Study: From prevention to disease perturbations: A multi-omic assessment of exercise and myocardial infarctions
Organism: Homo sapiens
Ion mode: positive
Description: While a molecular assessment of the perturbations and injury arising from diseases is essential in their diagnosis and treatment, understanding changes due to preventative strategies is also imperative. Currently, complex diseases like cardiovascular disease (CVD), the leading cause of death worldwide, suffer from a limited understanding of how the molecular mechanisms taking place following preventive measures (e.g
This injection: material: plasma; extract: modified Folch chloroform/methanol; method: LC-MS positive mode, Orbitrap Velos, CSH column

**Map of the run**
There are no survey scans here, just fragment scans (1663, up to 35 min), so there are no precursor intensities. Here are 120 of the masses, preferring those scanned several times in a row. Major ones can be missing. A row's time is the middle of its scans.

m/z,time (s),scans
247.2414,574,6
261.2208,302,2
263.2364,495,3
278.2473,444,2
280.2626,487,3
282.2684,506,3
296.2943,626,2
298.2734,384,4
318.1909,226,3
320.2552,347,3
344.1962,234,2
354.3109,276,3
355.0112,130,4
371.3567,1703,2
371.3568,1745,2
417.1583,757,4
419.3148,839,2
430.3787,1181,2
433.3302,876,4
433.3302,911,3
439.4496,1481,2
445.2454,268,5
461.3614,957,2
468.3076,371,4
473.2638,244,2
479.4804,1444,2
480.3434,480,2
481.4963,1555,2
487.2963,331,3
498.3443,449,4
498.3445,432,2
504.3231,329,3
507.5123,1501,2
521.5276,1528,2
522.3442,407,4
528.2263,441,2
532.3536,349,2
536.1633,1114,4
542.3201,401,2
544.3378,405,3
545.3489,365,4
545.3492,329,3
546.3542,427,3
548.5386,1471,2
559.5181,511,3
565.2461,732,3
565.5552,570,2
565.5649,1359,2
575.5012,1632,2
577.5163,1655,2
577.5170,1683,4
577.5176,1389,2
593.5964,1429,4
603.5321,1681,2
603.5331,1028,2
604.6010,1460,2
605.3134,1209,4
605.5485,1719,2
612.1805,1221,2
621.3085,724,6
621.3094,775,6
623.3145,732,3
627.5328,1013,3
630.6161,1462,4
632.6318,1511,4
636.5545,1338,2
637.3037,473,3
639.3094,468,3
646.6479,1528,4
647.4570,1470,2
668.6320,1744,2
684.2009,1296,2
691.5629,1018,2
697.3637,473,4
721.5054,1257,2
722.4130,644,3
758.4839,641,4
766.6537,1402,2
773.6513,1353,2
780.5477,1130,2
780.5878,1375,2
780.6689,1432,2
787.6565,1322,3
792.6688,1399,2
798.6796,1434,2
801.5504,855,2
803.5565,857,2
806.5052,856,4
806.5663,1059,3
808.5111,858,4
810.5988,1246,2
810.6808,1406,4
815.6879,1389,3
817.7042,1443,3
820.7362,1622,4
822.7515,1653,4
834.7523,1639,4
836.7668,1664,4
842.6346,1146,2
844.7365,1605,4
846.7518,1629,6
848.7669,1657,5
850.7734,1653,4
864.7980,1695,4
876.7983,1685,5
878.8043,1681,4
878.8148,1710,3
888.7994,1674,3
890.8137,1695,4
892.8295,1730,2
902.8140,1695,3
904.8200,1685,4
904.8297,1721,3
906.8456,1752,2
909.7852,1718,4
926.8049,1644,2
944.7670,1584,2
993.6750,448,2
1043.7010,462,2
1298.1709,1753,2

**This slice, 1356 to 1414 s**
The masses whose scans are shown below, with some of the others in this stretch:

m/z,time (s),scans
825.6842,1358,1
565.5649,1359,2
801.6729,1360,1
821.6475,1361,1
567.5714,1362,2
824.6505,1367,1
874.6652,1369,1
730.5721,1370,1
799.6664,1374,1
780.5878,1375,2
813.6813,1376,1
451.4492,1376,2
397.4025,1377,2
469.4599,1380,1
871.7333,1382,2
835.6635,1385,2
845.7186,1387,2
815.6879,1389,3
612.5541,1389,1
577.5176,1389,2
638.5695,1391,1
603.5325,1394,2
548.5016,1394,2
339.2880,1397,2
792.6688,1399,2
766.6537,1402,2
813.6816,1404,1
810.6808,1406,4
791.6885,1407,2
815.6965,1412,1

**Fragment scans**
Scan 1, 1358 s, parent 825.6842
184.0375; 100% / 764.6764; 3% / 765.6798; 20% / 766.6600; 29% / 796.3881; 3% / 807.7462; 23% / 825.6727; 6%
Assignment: Likely the lipid SM 43:3;O2 (C48H93N2O6P, [M+H]+). This scan alone may not settle the call.
Peaks: 184.0375: C4H11NO5P+

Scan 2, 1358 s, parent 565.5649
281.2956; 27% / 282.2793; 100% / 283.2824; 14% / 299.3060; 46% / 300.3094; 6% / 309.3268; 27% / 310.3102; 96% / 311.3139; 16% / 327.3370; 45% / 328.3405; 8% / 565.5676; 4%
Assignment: Likely N-[2-(hexadecanoylamino)ethyl]octadecanamide, CCCCCCCCCCCCCCCCCC(=O)NCCNC(=O)CCCCCCCCCCCCCCC or a close isomer (C36H72N2O2, [M+H]+). Likely class: Fatty Acyls.
Peaks: 281.2956: C18H37N2+ | 282.2793: C18H36NO+ | 299.3060: C18H39N2O+ | 309.3268: C20H41N2+ | 310.3102: C20H40NO+ | 327.3370: C20H43N2O+ | 565.5676: C36H73N2O2+ (precursor)

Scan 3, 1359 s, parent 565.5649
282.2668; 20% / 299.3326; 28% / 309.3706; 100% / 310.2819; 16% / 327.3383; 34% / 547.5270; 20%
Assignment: Composition C36H73N2O2+; not identified further. This scan alone may not settle the call. Much of the strong signal is not assigned to this ion.

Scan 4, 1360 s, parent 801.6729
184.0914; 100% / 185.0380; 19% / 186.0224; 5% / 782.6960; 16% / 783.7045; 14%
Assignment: Tentative composition C46H92N2O6P+. What was isolated is the M+2 isotope of that ion.

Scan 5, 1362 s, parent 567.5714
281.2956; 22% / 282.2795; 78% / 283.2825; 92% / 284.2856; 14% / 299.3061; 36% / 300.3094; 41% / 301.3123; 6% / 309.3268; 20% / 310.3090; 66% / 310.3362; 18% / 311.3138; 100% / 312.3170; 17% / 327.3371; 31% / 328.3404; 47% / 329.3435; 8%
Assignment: Composition C36H73N2O2+; not identified further. What was isolated is the M+2 isotope of that ion.

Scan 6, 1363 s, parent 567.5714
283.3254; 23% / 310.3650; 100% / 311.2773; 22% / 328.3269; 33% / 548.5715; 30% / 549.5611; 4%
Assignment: Tentative composition C36H73N2O2+. What was isolated is the M+2 isotope of that ion.

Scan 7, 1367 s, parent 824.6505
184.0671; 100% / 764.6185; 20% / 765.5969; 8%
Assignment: Tentative composition C48H91NO7P+. Much of the strong signal is not assigned to this ion.

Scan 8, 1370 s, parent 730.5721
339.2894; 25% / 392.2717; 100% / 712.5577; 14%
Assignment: Tentative composition C41H81NO7P+. Likely class: Glycerophospholipids.
Peaks: 339.2894: C21H39O3+

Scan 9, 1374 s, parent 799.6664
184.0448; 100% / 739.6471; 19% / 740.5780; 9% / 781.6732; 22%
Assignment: Composition C46H92N2O6P+; not identified further. This scan alone may not settle the call.

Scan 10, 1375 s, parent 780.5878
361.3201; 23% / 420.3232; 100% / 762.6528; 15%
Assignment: Tentative composition C45H83NO7P+.
Peaks: 420.3232: C22H47NO4P+

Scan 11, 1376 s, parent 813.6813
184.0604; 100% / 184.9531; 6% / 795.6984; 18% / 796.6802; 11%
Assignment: Tentative composition C47H94N2O6P+. This scan alone may not settle the call.

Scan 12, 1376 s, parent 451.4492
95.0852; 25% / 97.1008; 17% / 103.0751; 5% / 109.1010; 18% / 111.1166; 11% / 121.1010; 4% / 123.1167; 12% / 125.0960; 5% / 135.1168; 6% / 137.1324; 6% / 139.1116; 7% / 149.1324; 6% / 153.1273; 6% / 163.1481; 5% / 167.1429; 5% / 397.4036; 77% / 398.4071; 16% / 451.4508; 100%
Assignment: Tentative composition C30H59O2+. Another ion of the same compound would help confirm this.
Peaks: 95.0852: C7H11+ | 97.1008: C7H13+ | 103.0751: C5H11O2+ | 109.1010: C8H13+ | 111.1166: C8H15+ | 121.1010: C9H13+ | 123.1167: C9H15+ | 125.0960: C8H13O+ | 135.1168: C10H15+ | 137.1324: C10H17+ | 139.1116: C9H15O+ | 149.1324: C11H17+ | 153.1273: C10H17O+ | 163.1481: C12H19+ | 167.1429: C11H19O+ | 397.4036: C26H53O2+ (loss of C4H6) | 451.4508: C30H59O2+ (precursor)

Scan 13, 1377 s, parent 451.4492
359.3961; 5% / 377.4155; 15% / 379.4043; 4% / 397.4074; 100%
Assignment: Tentative composition C30H59O2+. Another ion of the same compound would help confirm this.

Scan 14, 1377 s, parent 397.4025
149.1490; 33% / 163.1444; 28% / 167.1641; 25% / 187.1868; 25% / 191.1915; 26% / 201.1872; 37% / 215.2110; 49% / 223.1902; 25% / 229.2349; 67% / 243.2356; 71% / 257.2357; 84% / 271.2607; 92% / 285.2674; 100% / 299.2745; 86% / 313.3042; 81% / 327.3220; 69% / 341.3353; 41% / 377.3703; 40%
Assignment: Tentative composition C26H53O2+. This scan alone may not settle the call. Much of the strong signal is not assigned to this ion.

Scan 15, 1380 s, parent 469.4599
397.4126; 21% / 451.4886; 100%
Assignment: Composition C30H61O3+; not identified further. This scan alone may not settle the call. Much of the strong signal is not assigned to this ion.

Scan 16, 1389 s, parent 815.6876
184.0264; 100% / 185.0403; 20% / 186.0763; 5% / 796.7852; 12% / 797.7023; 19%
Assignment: Tentative composition C47H94N2O6P+. What was isolated is the M+2 isotope of that ion.

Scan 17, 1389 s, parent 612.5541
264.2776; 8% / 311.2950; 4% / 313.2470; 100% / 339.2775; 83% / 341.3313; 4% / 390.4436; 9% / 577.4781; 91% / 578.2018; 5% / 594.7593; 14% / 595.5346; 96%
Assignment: Tentative composition C37H74NO5+. This scan alone may not settle the call.

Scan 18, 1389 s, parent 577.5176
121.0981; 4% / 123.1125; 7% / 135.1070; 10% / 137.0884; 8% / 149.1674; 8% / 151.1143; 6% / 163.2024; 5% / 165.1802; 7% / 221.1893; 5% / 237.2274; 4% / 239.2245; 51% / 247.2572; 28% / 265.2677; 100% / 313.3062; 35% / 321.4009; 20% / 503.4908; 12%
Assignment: Composition C37H69O4+; not identified further. This scan alone may not settle the call.

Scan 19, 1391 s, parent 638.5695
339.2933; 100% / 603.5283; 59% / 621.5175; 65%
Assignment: Composition C39H76NO5+; not identified further.

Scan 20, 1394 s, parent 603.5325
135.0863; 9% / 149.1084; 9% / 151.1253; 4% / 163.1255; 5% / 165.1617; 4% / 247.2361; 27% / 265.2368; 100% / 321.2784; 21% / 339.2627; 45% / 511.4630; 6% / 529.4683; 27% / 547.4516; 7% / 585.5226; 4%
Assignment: Tentative composition C39H71O4+. This scan alone may not settle the call. Much of the strong signal is not assigned to this ion.

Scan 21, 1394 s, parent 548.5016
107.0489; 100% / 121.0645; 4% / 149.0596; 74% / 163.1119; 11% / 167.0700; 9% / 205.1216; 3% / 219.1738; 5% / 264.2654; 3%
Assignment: Likely Irganox 1076, CCCCCCCCCCCCCCCCCCOC(=O)CCc1cc(C(C)(C)C)c(O)c(C(C)(C)C)c1 or a close isomer (C35H62O3, [M+NH4]+). Likely class: Fatty Acyls.
Peaks: 107.0489: C7H7O+ | 121.0645: C8H9O+ | 149.0596: C9H9O2+ | 163.1119: C11H15O+ | 167.0700: C9H11O3+ | 219.1738: C15H23O+

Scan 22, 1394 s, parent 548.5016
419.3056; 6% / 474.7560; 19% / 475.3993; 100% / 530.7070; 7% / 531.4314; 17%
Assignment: Composition C35H66NO3+; not identified further. This scan alone may not settle the call.

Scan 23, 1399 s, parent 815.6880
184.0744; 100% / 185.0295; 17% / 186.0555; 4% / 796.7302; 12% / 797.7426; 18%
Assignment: Tentative composition C47H94N2O6P+. What was isolated is the M+2 isotope of that ion.

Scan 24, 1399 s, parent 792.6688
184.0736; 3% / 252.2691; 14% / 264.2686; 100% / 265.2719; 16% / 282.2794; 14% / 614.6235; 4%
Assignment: A weak lead: HexCer 42:2;O2, C48H91NO8, [M+H-H2O]+.
Peaks: 252.2691: C17H34N+ | 264.2686: C18H34N+ | 282.2794: C18H36NO+ | 614.6235: C42H80NO+ (loss of C6H10O6)

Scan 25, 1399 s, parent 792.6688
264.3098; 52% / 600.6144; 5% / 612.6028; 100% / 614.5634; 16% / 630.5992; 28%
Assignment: A weak lead: HexCer 42:2;O2, C48H91NO8, [M+H-H2O]+.
Peaks: 614.5634: C41H74O3+•

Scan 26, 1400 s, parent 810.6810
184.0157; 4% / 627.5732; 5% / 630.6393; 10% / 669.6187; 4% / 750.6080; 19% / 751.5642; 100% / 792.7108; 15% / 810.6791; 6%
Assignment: Tentative composition C48H92NO8+. This scan alone may not settle the call. Much of the strong signal is not assigned to this ion.

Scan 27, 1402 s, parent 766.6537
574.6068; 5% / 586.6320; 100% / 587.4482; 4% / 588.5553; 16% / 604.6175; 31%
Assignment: Tentative composition C46H88NO7+.

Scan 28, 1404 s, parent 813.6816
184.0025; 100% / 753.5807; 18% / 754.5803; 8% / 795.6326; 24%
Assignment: Tentative composition C47H94N2O6P+. This scan alone may not settle the call.

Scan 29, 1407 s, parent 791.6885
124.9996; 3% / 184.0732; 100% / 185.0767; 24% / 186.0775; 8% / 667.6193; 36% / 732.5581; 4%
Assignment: Likely the lipid SM 40:0;O2 (C45H93N2O6P, [M+H]+). What was isolated is the M+2 isotope of that ion.

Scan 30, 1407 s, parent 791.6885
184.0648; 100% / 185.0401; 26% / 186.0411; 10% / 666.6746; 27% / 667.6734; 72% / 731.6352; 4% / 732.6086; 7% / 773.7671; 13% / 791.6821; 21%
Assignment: A weak lead: SM 40:0;O2, C45H93N2O6P, [M+H]+. What was isolated is the M+2 isotope of that ion.

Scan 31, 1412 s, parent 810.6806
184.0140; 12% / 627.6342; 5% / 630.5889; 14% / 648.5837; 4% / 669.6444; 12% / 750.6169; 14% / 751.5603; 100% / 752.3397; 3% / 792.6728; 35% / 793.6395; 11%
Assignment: Tentative composition C48H92NO8+. This scan alone may not settle the call.

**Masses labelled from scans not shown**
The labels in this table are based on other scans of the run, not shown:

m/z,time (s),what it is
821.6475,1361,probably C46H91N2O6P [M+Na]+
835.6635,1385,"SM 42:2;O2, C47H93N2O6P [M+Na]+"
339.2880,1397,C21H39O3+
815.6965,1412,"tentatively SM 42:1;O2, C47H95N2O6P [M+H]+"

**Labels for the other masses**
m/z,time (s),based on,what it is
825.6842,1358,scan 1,"likely SM 43:3;O2, C48H93N2O6P [M+H]+"
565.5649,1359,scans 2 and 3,"likely N-[2-(hexadecanoylamino)ethyl]octadecanamide or an isomer, C36H72N2O2 [M+H]+, usually a lab contaminant"
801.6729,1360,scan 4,perhaps an isotope peak of C46H92N2O6P+
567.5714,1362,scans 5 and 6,perhaps an isotope peak of C36H73N2O2+
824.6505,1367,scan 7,tentatively C48H91NO7P+ (the spectrum may be mixed)
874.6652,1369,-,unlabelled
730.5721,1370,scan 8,tentatively C41H81NO7P+
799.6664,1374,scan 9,probably C46H92N2O6P+
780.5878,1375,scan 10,tentatively C45H83NO7P+
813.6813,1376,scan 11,tentatively C47H94N2O6P+
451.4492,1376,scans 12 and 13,tentatively C30H59O2+
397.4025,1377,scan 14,tentatively C26H53O2+ (the spectrum may be mixed)
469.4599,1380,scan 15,probably C30H61O3+ (the spectrum may be mixed)
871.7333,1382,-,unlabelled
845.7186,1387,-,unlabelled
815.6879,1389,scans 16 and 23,perhaps an isotope peak of C47H94N2O6P+
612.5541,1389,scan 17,tentatively C37H74NO5+
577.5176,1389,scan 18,probably C37H69O4+
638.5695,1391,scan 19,probably C39H76NO5+
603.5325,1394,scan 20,tentatively C39H71O4+ (the spectrum may be mixed)
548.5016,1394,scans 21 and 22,"likely Irganox 1076 or an isomer, C35H62O3 [M+NH4]+, usually a lab contaminant"
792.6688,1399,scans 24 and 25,"tentatively HexCer 42:2;O2, C48H91NO8 [M+H-H2O]+"
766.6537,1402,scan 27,tentatively C46H88NO7+
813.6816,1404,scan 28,tentatively C47H94N2O6P+
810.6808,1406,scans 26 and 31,tentatively C48H92NO8+ (the spectrum may be mixed)
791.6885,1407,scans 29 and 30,perhaps an isotope peak of C45H94N2O6P+